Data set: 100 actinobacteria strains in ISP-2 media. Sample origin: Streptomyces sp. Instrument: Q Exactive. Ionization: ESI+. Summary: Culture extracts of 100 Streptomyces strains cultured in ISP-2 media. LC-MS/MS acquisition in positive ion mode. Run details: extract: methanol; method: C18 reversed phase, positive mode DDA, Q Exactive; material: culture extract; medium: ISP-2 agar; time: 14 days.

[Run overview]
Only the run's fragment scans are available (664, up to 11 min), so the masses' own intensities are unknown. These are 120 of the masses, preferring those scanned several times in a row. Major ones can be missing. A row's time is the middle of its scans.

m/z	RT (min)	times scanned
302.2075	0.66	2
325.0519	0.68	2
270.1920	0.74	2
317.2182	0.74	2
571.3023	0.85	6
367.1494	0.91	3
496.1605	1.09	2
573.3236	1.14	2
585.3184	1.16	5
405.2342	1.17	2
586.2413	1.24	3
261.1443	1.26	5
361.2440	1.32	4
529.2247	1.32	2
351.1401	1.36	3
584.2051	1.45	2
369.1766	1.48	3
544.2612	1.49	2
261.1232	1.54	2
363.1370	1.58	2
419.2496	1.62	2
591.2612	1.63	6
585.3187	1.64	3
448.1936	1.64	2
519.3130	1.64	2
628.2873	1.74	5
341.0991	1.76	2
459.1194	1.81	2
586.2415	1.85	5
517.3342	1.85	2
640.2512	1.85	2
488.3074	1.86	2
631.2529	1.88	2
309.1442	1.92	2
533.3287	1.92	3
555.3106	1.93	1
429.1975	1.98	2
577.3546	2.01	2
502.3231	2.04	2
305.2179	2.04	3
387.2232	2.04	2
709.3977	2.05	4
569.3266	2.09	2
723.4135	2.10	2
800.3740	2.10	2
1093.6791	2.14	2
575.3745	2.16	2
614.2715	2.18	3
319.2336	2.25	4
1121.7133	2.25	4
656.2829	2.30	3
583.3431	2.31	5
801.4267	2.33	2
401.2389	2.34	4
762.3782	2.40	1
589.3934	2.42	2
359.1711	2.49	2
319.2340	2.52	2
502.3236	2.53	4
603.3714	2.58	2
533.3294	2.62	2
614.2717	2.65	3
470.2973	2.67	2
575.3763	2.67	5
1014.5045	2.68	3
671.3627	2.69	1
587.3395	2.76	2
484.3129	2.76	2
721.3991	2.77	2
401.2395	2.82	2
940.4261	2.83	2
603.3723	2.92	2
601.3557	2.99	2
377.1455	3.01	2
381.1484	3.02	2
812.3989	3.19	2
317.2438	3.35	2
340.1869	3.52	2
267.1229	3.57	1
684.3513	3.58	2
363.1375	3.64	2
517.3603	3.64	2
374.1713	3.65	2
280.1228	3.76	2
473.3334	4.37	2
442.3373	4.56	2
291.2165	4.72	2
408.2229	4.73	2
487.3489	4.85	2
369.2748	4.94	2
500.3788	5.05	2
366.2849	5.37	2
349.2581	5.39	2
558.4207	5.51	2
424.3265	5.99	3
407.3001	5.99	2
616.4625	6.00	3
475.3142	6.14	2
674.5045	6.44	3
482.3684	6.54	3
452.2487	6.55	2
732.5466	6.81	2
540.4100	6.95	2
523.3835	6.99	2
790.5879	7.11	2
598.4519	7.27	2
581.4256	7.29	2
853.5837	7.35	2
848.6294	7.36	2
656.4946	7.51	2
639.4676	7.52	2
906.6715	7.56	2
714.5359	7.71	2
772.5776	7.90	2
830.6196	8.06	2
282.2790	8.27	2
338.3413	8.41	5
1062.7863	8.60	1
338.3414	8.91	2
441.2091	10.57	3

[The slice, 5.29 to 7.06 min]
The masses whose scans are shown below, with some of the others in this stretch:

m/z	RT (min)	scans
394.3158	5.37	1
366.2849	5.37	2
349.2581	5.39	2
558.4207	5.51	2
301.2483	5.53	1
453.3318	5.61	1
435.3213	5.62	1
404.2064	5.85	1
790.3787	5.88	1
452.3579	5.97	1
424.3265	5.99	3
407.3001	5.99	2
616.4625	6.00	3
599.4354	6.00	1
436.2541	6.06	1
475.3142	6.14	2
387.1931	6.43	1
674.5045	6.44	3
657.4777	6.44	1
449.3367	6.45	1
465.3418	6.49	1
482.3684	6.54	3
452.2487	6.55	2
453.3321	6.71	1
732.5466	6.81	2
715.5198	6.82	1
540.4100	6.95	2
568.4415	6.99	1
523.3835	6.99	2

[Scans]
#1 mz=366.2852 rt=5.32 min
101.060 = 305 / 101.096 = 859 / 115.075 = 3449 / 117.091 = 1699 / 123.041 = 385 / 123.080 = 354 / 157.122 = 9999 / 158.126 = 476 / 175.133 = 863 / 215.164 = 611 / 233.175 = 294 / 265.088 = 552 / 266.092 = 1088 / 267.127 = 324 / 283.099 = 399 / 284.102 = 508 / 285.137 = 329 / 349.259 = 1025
Likely formula C18H36O6 ([M+NH4]+, ion C18H40NO6+). Estimated probability 0.97.
Ranked candidates for C18H36O6 [M+NH4]+: 0.08 1,5,9,13,17,21-hexaoxacyclotetracosane, C1COCCCOCCCOCCCOCCCOCCCOC1 | 0.08 CC1COC(C)COC(C)COC(C)COC(C)COC(C)CO1 | 0.84 none of these
Peaks: 101.096 C6H13O+ | 115.075 C6H11O2+ | 117.091 C6H13O2+ | 157.122 C9H17O2+ | 175.133 C9H19O3+ | 349.259 C18H37O6+ (NH3 lost)

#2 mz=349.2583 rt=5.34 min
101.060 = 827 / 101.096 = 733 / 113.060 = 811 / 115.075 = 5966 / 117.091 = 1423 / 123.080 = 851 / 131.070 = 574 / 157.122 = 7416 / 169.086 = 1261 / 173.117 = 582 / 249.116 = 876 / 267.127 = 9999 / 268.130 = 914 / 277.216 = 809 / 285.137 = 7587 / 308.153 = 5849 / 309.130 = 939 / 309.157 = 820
Appears at about the same time as scan 1, and together they fit one molecule, C18H36O6, as [M+NH4]+ there and [M+H]+ here. The ion is then C18H37O6+.

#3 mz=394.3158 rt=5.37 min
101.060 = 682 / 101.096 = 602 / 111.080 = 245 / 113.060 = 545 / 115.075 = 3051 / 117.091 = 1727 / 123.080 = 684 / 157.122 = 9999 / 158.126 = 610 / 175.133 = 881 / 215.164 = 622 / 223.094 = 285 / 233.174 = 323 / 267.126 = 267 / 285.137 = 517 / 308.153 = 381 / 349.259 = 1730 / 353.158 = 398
Formula candidates: C20H44NO6+ 0.72. Assuming C20H44NO6+: assigned product ions: 349.259 C18H37O6+, 215.164 C12H23O3+, 175.133 C9H19O3+, 157.122 C9H17O2+, 123.080 C8H11O+, 117.091 C6H13O2+, 115.075 C6H11O2+, 113.060 C6H9O2+, 101.096 C6H13O+, 101.060 C5H9O2+. Precursor loses C2H7N to 349.259.

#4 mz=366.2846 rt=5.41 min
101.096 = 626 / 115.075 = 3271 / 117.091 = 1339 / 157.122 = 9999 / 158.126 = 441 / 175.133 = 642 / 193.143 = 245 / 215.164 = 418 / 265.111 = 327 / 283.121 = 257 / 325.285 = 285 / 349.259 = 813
Likely formula C18H36O6 ([M+NH4]+, ion C18H40NO6+). Estimated probability 0.99.
Ranked candidates for C18H36O6 [M+NH4]+: 0.08 1,5,9,13,17,21-hexaoxacyclotetracosane, C1COCCCOCCCOCCCOCCCOCCCOC1 | 0.08 CC1COC(C)COC(C)COC(C)COC(C)COC(C)CO1 | 0.84 none of these
Peaks: 101.096 C6H13O+ | 115.075 C6H11O2+ | 117.091 C6H13O2+ | 157.122 C9H17O2+ | 175.133 C9H19O3+ | 349.259 C18H37O6+ (NH3 lost)

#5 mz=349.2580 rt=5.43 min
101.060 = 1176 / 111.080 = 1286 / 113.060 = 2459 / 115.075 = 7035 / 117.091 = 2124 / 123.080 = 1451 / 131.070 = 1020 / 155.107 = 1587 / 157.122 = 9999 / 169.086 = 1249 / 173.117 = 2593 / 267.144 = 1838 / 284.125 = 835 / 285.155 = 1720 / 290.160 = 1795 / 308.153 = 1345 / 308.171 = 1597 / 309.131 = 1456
Elutes with scan 1, and the two masses fit one molecule, C18H36O6, as [M+NH4]+ there and [M+H]+ here. So this ion is probably C18H37O6+.
Peaks: 101.060 C5H9O2+ | 111.080 C7H11O+ | 113.060 C6H9O2+ | 115.075 C6H11O2+ | 117.091 C6H13O2+ | 123.080 C8H11O+ | 131.070 C6H11O3+ | 155.107 C9H15O2+ | 157.122 C9H17O2+ | 169.086 C9H13O3+ | 173.117 C9H17O3+

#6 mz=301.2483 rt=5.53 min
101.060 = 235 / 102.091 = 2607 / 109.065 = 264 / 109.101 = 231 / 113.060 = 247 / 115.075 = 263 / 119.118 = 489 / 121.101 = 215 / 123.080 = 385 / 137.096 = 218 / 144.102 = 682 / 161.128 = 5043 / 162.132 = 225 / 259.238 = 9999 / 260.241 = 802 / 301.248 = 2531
Likely formula C16H32N2O3 ([M+H]+, ion C16H33N2O3+). Estimated probability 0.82.
Peaks: 102.091 C5H12NO+ | 119.118 C5H15N2O+ | 144.102 C7H14NO2+ | 161.128 C7H17N2O2+ | 259.238 C14H31N2O2+ (C2H2O lost) | 301.248 precursor

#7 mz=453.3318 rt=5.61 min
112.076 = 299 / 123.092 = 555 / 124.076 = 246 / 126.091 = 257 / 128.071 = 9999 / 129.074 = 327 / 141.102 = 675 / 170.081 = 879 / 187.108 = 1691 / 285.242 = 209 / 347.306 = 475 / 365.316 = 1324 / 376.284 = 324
Composition C25H45N2O5+; not identified further. Estimated probability 0.97.
Peaks: 123.092 C7H11N2+ | 128.071 C6H10NO2+ | 141.102 C7H13N2O+ | 170.081 C8H12NO3+ | 187.108 C8H15N2O3+ | 347.306 C22H39N2O+ | 365.316 C22H41N2O2+ (C3H4O3 lost)

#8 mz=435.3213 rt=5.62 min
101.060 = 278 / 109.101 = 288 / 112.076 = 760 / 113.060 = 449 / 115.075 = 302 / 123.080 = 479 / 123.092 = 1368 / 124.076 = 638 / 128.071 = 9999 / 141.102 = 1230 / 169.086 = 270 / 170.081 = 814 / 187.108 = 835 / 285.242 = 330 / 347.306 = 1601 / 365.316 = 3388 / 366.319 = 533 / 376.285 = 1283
Best ion formula, uncertain: C25H43N2O4+. Estimated probability 0.89.
Peaks: 112.076 C6H10NO+ | 113.060 C6H9O2+ | 123.080 C8H11O+ | 123.092 C7H11N2+ | 124.076 C7H10NO+ | 128.071 C6H10NO2+ | 141.102 C7H13N2O+ | 170.081 C8H12NO3+ | 187.108 C8H15N2O3+ | 347.306 C22H39N2O+ (C3H4O3 lost) | 365.316 C22H41N2O2+ (C3H2O2 lost) | 376.285 C23H38NO3+ (C2H5NO lost)

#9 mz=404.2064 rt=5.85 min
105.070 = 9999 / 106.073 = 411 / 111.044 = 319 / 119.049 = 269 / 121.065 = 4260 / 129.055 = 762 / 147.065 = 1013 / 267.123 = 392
Likely formula C22H26O6 ([M+NH4]+, ion C22H30NO6+). Estimated probability 0.96.
Ranked candidates for C22H26O6 [M+NH4]+: 0.47 Cc1ccc(C2OC3COC(c4ccc(C)cc4)OC3C(C(O)CO)O2)cc1 | 0.09 Cc1ccc(C2OCC(C(O)C(O)C3COC(c4ccc(C)cc4)O3)O2)cc1 | 0.04 Cc1ccccc1C1OC2COC(c3ccccc3C)OC2C(C(O)CO)O1 | 0.03 Cc1ccc(C2OCC(C3OC(c4ccc(C)cc4)OC3C(O)CO)O2)cc1 | 0.37 none of these
Peaks: 105.070 C8H9+ | 121.065 C8H9O+ | 129.055 C6H9O3+ | 147.065 C6H11O4+

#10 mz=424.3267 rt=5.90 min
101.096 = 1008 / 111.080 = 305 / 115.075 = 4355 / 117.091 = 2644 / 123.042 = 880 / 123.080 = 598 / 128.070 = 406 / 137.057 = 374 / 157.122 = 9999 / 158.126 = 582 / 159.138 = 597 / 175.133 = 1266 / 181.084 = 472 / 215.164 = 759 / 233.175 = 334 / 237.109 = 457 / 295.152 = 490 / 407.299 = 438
Likely formula C21H42O7 ([M+NH4]+, ion C21H46NO7+). Estimated probability 0.97. Class: Organooxygen compounds.
Ranked candidates for C21H42O7 [M+NH4]+: 0.46 C=CCOCC(C)OCC(C)OCC(C)OCC(C)OCC(C)OCC(C)O | 0.54 none of these
Peaks: 101.096 C6H13O+ | 115.075 C6H11O2+ | 117.091 C6H13O2+ | 123.080 C8H11O+ | 157.122 C9H17O2+ | 159.138 C9H19O2+ | 175.133 C9H19O3+ | 215.164 C12H23O3+ | 407.299 C21H43O7+ (NH3 lost)

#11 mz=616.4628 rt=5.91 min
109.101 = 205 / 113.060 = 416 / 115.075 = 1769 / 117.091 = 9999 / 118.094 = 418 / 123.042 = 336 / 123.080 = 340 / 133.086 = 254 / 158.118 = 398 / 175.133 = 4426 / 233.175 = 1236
PPG (10), CC(O)COC(C)COC(C)COC(C)COC(C)COC(C)COC(C)COC(C)COC(C)COC(C)CO or a close isomer (C30H62O11, [M+NH4]+). Estimated probability 0.92. Class: Organooxygen compounds.
Ranked candidates for C30H62O11 [M+NH4]+: 0.47 PPG (10), CC(O)COC(C)COC(C)COC(C)COC(C)COC(C)COC(C)COC(C)COC(C)COC(C)CO | 0.10 CC(O)COC(C)COC(C)COC(C)COC(C)COCC(C)OCC(C)OCC(C)OCC(C)OCC(C)O | 0.43 none of these
Peaks: 113.060 C6H9O2+ | 115.075 C6H11O2+ | 117.091 C6H13O2+ | 175.133 C9H19O3+ | 233.175 C12H25O4+

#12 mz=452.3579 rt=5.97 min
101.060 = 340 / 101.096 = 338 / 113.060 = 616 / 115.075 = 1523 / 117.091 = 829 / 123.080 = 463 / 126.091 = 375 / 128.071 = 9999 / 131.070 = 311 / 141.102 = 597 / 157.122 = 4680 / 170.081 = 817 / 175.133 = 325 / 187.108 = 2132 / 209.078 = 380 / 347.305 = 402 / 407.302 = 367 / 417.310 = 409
Formula candidates: C23H50NO7+ 0.35. Fragments with one fitting formula: 170.081 C8H12NO3+, 157.122 C9H17O2+, 141.102 C7H13N2O+, 128.071 C6H10NO2+, 117.091 C6H13O2+, 115.075 C6H11O2+, 113.060 C6H9O2+.

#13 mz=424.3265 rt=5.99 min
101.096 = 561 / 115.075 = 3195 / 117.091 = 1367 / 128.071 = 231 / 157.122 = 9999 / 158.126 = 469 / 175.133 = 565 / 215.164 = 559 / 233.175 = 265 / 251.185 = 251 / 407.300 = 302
Likely formula C21H42O7 ([M+NH4]+, ion C21H46NO7+). Estimated probability 0.99. Class: Organooxygen compounds.
Ranked candidates for C21H42O7 [M+NH4]+: 0.46 C=CCOCC(C)OCC(C)OCC(C)OCC(C)OCC(C)OCC(C)O | 0.54 none of these
Peaks: 101.096 C6H13O+ | 115.075 C6H11O2+ | 117.091 C6H13O2+ | 157.122 C9H17O2+ | 175.133 C9H19O3+ | 215.164 C12H23O3+

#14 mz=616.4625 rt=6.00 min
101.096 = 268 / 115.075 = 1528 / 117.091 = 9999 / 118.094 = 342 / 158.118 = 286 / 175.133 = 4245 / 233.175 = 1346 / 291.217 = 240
PPG (10), CC(O)COC(C)COC(C)COC(C)COC(C)COC(C)COC(C)COC(C)COC(C)COC(C)CO or a close isomer (C30H62O11, [M+NH4]+). Estimated probability 0.94. Class: Organooxygen compounds.
Ranked candidates for C30H62O11 [M+NH4]+: 0.48 PPG (10), CC(O)COC(C)COC(C)COC(C)COC(C)COC(C)COC(C)COC(C)COC(C)COC(C)CO | 0.10 CC(O)COC(C)COC(C)COC(C)COC(C)COCC(C)OCC(C)OCC(C)OCC(C)OCC(C)O | 0.42 none of these
Peaks: 115.075 C6H11O2+ | 117.091 C6H13O2+ | 175.133 C9H19O3+ | 233.175 C12H25O4+

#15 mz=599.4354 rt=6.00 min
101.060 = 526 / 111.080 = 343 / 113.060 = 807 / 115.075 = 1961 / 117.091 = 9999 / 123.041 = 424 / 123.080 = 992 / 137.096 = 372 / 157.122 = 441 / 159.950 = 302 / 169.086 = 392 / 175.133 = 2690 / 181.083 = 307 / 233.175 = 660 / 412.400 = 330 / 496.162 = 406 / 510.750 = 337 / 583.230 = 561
Elutes with scan 11, and together they fit one molecule, C30H62O11, as [M+NH4]+ there and [M+H]+ here. PPG (10), CC(O)COC(C)COC(C)COC(C)COC(C)COC(C)COC(C)COC(C)COC(C)COC(C)CO or a close isomer (C30H62O11, [M+H]+). Estimated probability 0.92. Class: Organooxygen compounds.
Ranked candidates for C30H62O11 [M+H]+: 0.48 PPG (10), CC(O)COC(C)COC(C)COC(C)COC(C)COC(C)COC(C)COC(C)COC(C)COC(C)CO | 0.09 CC(O)COC(C)COC(C)COC(C)COC(C)COCC(C)OCC(C)OCC(C)OCC(C)OCC(C)O | 0.43 none of these
Peaks: 101.060 C5H9O2+ | 113.060 C6H9O2+ | 115.075 C6H11O2+ | 117.091 C6H13O2+ | 123.080 C8H11O+ | 157.122 C9H17O2+ | 175.133 C9H19O3+ | 233.175 C12H25O4+

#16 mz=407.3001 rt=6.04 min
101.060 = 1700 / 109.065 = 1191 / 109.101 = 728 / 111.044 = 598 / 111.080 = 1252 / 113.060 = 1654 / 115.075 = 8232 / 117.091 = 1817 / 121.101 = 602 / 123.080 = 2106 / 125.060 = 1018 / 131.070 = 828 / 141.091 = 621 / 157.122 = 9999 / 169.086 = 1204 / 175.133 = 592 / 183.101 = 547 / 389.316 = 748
Comes out with scan 10, and together they fit one molecule, C21H42O7, as [M+NH4]+ there and [M+H]+ here. The ion is then C21H43O7+.
Peaks: 101.060 C5H9O2+ | 109.065 C7H9O+ | 109.101 C8H13+ | 111.044 C6H7O2+ | 111.080 C7H11O+ | 113.060 C6H9O2+ | 115.075 C6H11O2+ | 117.091 C6H13O2+ | 121.101 C9H13+ | 123.080 C8H11O+ | 125.060 C7H9O2+ | 131.070 C6H11O3+ | 141.091 C8H13O2+ | 157.122 C9H17O2+ | 169.086 C9H13O3+ | 175.133 C9H19O3+ | 183.101 C10H15O3+

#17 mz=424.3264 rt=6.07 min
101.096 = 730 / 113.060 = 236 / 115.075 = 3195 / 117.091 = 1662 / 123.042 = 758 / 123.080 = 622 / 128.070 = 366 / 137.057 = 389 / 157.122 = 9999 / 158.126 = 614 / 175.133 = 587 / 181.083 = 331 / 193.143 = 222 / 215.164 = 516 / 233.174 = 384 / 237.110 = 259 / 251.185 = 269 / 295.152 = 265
Likely formula C21H42O7 ([M+NH4]+, ion C21H46NO7+). Estimated probability 0.97. Class: Organooxygen compounds.
Ranked candidates for C21H42O7 [M+NH4]+: 0.46 C=CCOCC(C)OCC(C)OCC(C)OCC(C)OCC(C)OCC(C)O | 0.54 none of these
Peaks: 101.096 C6H13O+ | 115.075 C6H11O2+ | 117.091 C6H13O2+ | 123.080 C8H11O+ | 157.122 C9H17O2+ | 175.133 C9H19O3+ | 215.164 C12H23O3+

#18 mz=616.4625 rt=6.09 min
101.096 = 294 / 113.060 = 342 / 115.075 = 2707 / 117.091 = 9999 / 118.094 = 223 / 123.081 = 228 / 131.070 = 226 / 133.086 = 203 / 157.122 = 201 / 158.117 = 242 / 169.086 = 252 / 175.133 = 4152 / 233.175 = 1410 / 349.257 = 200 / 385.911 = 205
PPG (10), CC(O)COC(C)COC(C)COC(C)COC(C)COC(C)COC(C)COC(C)COC(C)COC(C)CO or a close isomer (C30H62O11, [M+NH4]+). Estimated probability 0.92. Class: Organooxygen compounds.
Ranked candidates for C30H62O11 [M+NH4]+: 0.47 PPG (10), CC(O)COC(C)COC(C)COC(C)COC(C)COC(C)COC(C)COC(C)COC(C)COC(C)CO | 0.10 CC(O)COC(C)COC(C)COC(C)COC(C)COCC(C)OCC(C)OCC(C)OCC(C)OCC(C)O | 0.43 none of these
Peaks: 115.075 C6H11O2+ | 117.091 C6H13O2+ | 175.133 C9H19O3+ | 233.175 C12H25O4+

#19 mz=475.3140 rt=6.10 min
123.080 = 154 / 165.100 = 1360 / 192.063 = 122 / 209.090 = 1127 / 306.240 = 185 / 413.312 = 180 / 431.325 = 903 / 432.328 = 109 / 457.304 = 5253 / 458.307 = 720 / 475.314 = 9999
Likely formula C25H44N2O5 ([M+Na]+, ion C25H44N2NaO5+). Estimated probability 0.91.
Peaks: 165.100 C7H14N2NaO+ | 209.090 C8H14N2NaO3+ | 431.325 C24H44N2NaO3+ (CO2 lost) | 457.304 C25H42N2NaO4+ (H2O lost) | 475.314 precursor

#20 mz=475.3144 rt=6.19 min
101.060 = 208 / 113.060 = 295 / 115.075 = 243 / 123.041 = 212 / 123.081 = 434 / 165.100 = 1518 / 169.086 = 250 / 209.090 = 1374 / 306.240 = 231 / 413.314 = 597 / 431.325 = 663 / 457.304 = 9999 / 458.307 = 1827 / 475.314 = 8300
Likely formula C25H44N2O5 ([M+Na]+, ion C25H44N2NaO5+). Estimated probability 0.91.
Peaks: 123.081 C8H11O+ | 165.100 C7H14N2NaO+ | 209.090 C8H14N2NaO3+ | 413.314 C24H42N2NaO2+ (CH2O3 lost) | 431.325 C24H44N2NaO3+ (CO2 lost) | 457.304 C25H42N2NaO4+ (H2O lost) | 475.314 precursor

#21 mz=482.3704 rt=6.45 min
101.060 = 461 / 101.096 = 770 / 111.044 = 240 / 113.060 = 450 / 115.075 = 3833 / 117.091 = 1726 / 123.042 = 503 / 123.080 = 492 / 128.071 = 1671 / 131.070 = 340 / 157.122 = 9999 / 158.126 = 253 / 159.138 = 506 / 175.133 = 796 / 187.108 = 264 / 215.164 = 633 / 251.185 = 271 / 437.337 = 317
Likely formula C24H48O8 ([M+NH4]+, ion C24H52NO8+). Estimated probability 0.95. Class: Organooxygen compounds.
Ranked candidates for C24H48O8 [M+NH4]+: 0.17 C=CCOCC(C)OCC(C)OCC(C)OCC(C)OCC(C)OCC(C)OCC(C)O (in silico) | 0.83 none of these
Peaks: 101.060 C5H9O2+ | 101.096 C6H13O+ | 113.060 C6H9O2+ | 115.075 C6H11O2+ | 117.091 C6H13O2+ | 123.080 C8H11O+ | 157.122 C9H17O2+ | 159.138 C9H19O2+ | 175.133 C9H19O3+ | 215.164 C12H23O3+

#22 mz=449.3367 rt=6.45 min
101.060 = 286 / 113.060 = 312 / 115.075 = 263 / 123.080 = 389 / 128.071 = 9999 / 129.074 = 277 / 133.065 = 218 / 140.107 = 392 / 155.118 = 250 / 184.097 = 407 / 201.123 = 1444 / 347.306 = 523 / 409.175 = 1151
Best ion formula, uncertain: C26H45N2O4+. Estimated probability 0.85.
Peaks: 128.071 C6H10NO2+ | 184.097 C9H14NO3+ | 201.123 C9H17N2O3+ | 347.306 C22H39N2O+

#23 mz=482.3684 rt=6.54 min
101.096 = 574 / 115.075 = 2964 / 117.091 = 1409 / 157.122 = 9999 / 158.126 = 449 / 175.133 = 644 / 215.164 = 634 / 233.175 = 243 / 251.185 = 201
Likely formula C24H48O8 ([M+NH4]+, ion C24H52NO8+). Estimated probability 0.97. Class: Organooxygen compounds.
Ranked candidates for C24H48O8 [M+NH4]+: 0.17 C=CCOCC(C)OCC(C)OCC(C)OCC(C)OCC(C)OCC(C)OCC(C)O (in silico) | 0.83 none of these
Peaks: 101.096 C6H13O+ | 115.075 C6H11O2+ | 117.091 C6H13O2+ | 157.122 C9H17O2+ | 175.133 C9H19O3+ | 215.164 C12H23O3+

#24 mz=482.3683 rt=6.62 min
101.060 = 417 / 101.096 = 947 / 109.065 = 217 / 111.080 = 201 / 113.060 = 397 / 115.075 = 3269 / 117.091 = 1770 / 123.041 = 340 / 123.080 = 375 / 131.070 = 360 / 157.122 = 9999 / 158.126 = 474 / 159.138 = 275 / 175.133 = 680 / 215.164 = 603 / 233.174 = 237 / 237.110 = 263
Likely formula C24H48O8 ([M+NH4]+, ion C24H52NO8+). Estimated probability 0.97. Class: Organooxygen compounds.
Ranked candidates for C24H48O8 [M+NH4]+: 0.17 C=CCOCC(C)OCC(C)OCC(C)OCC(C)OCC(C)OCC(C)OCC(C)O (in silico) | 0.83 none of these
Peaks: 101.060 C5H9O2+ | 101.096 C6H13O+ | 115.075 C6H11O2+ | 117.091 C6H13O2+ | 157.122 C9H17O2+ | 175.133 C9H19O3+ | 215.164 C12H23O3+

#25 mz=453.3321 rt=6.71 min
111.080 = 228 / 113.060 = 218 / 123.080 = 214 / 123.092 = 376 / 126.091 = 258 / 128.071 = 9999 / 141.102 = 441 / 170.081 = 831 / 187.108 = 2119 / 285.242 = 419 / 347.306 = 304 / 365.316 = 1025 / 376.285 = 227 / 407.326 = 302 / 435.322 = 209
Composition C25H45N2O5+; not identified further. Estimated probability 0.97.
Peaks: 128.071 C6H10NO2+ | 141.102 C7H13N2O+ | 170.081 C8H12NO3+ | 187.108 C8H15N2O3+ | 285.242 C17H33O3+ | 365.316 C22H41N2O2+ (C3H4O3 lost)

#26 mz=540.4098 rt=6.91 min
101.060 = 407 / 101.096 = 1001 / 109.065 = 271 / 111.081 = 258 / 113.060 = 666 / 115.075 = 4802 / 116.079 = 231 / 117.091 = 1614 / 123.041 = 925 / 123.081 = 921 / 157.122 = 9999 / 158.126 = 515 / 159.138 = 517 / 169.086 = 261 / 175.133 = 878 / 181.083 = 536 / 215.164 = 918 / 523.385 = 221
Likely formula C27H54O9 ([M+NH4]+, ion C27H58NO9+). Estimated probability 0.95. Class: Organooxygen compounds.
Ranked candidates for C27H54O9 [M+NH4]+: 0.14 C=CCOCC(C)OCC(C)OCC(C)OCC(C)OCC(C)OCC(C)OCC(C)OCC(C)O (in silico) | 0.04 C=CCOC(C)COC(C)COC(C)COC(C)COC(C)COC(C)COC(C)COC(C)CO (in silico) | 0.82 none of these
Peaks: 101.060 C5H9O2+ | 101.096 C6H13O+ | 113.060 C6H9O2+ | 115.075 C6H11O2+ | 117.091 C6H13O2+ | 123.081 C8H11O+ | 157.122 C9H17O2+ | 159.138 C9H19O2+ | 175.133 C9H19O3+ | 215.164 C12H23O3+

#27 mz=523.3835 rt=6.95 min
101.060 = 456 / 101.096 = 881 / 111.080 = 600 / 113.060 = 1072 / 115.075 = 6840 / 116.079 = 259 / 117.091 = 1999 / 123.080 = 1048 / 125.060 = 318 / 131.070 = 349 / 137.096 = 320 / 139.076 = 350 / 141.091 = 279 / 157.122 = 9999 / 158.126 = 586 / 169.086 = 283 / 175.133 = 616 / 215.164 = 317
Elutes with scan 26, and the two masses fit one molecule, C27H54O9, as [M+NH4]+ there and [M+H]+ here. That would make the ion C27H55O9+.
Peaks: 101.060 C5H9O2+ | 101.096 C6H13O+ | 111.080 C7H11O+ | 113.060 C6H9O2+ | 115.075 C6H11O2+ | 117.091 C6H13O2+ | 123.080 C8H11O+ | 157.122 C9H17O2+ | 175.133 C9H19O3+

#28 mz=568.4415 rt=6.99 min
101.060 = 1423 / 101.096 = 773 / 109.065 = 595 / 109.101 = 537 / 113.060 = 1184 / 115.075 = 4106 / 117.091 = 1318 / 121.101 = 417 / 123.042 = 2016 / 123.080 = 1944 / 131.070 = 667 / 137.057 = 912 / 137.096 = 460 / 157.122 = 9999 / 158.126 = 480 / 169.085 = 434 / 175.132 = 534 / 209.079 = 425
Formula candidates: C29H62NO9+ 0.50. Fragments with one fitting formula: 157.122 C9H17O2+, 131.070 C6H11O3+, 123.080 C8H11O+, 117.091 C6H13O2+, 115.075 C6H11O2+, 113.060 C6H9O2+, 109.101 C8H13+, 109.065 C7H9O+, 101.096 C6H13O+, 101.060 C5H9O2+.

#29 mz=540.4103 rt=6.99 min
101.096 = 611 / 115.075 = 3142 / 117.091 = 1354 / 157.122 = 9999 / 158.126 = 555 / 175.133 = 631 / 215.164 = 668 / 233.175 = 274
Likely formula C27H54O9 ([M+NH4]+, ion C27H58NO9+). Estimated probability 0.96. Class: Organooxygen compounds.
Ranked candidates for C27H54O9 [M+NH4]+: 0.14 C=CCOCC(C)OCC(C)OCC(C)OCC(C)OCC(C)OCC(C)OCC(C)OCC(C)O (in silico) | 0.04 C=CCOC(C)COC(C)COC(C)COC(C)COC(C)COC(C)COC(C)COC(C)CO (in silico) | 0.82 none of these
Peaks: 101.096 C6H13O+ | 115.075 C6H11O2+ | 117.091 C6H13O2+ | 157.122 C9H17O2+ | 175.133 C9H19O3+ | 215.164 C12H23O3+

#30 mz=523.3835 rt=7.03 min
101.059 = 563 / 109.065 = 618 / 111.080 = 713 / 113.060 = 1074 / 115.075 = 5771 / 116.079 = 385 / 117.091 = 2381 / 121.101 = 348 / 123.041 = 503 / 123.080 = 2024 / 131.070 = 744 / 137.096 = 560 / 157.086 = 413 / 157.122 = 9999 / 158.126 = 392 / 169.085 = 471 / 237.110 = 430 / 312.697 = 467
Comes out with scan 26, and the two masses fit one molecule, C27H54O9, as [M+NH4]+ there and [M+H]+ here. That would make the ion C27H55O9+.
Peaks: 101.059 C5H9O2+ | 109.065 C7H9O+ | 111.080 C7H11O+ | 113.060 C6H9O2+ | 115.075 C6H11O2+ | 117.091 C6H13O2+ | 123.080 C8H11O+ | 131.070 C6H11O3+ | 137.096 C9H13O+ | 157.086 C8H13O3+ | 157.122 C9H17O2+ | 169.085 C9H13O3+

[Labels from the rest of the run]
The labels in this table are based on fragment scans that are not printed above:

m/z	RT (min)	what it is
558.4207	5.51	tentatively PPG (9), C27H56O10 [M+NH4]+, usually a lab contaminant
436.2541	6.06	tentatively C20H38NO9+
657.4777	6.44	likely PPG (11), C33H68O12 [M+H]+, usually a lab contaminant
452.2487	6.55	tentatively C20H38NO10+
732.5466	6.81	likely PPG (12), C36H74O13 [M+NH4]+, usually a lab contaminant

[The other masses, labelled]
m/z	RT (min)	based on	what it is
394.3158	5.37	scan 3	unknown
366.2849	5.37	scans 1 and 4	probably C18H36O6 [M+NH4]+
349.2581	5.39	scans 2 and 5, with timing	probably [M+H]+ of the molecule that gives 366.2849 (C18H36O6)
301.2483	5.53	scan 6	probably C16H32N2O3 [M+H]+
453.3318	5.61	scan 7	C25H45N2O5+
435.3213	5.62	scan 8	tentatively C25H43N2O4+
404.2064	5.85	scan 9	probably C22H26O6 [M+NH4]+
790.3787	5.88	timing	probably [2M+NH4]+ of the molecule that gives 404.2064 (C22H26O6)
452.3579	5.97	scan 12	unknown
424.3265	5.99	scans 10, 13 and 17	probably C21H42O7 [M+NH4]+
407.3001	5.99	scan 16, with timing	probably [M+H]+ of the molecule that gives 424.3265 (C21H42O7)
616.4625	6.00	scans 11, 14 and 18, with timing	probably [M+NH4]+ of the molecule that gives 599.4354 (PPG (10) or an isomer), usually a lab contaminant
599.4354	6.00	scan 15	PPG (10) or an isomer, C30H62O11 [M+H]+, usually a lab contaminant
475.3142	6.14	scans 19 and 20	probably C25H44N2O5 [M+Na]+
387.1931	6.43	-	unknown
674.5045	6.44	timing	probably [M+NH4]+ of the molecule that gives 657.4777 (likely PPG (11)), usually a lab contaminant
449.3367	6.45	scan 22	tentatively C26H45N2O4+
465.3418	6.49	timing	probably [M+H]+ of the molecule that gives 482.3684 (C24H48O8)
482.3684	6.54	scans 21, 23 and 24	probably C24H48O8 [M+NH4]+
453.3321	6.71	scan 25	C25H45N2O5+
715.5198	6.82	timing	probably [M+H]+ of the molecule that gives 732.5466 (likely PPG (12)), usually a lab contaminant
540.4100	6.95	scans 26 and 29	probably C27H54O9 [M+NH4]+
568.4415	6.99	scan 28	unknown
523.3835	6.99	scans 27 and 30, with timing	probably [M+H]+ of the molecule that gives 540.4100 (C27H54O9)

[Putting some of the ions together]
- At 5.37 min, 2 masses probably come from one molecule, C18H36O6: 366.2849 [M+NH4]+ and 349.2581 [M+H]+.
- At 5.85 min, 2 masses probably come from one molecule, C22H26O6: 404.2064 [M+NH4]+ and 790.3787 [2M+NH4]+.
- At 5.99 min, 2 masses probably come from one molecule, C21H42O7: 424.3265 [M+NH4]+ and 407.3001 [M+H]+.
- At 6.00 min, 2 masses probably come from one molecule, PPG (10) or an isomer (C30H62O11), usually a lab contaminant: 599.4354 [M+H]+ and 616.4625 [M+NH4]+.
- At 6.44 min, 2 masses probably come from one molecule, likely PPG (11) (C33H68O12), usually a lab contaminant: 657.4777 [M+H]+ and 674.5045 [M+NH4]+.
- At 6.54 min, 2 masses probably come from one molecule, C24H48O8: 482.3684 [M+NH4]+ and 465.3418 [M+H]+.
- At 6.81 min, 2 masses probably come from one molecule, likely PPG (12) (C36H74O13), usually a lab contaminant: 732.5466 [M+NH4]+ and 715.5198 [M+H]+.
- At 6.95 min, 2 masses probably come from one molecule, C27H54O9: 540.4100 [M+NH4]+ and 523.3835 [M+H]+.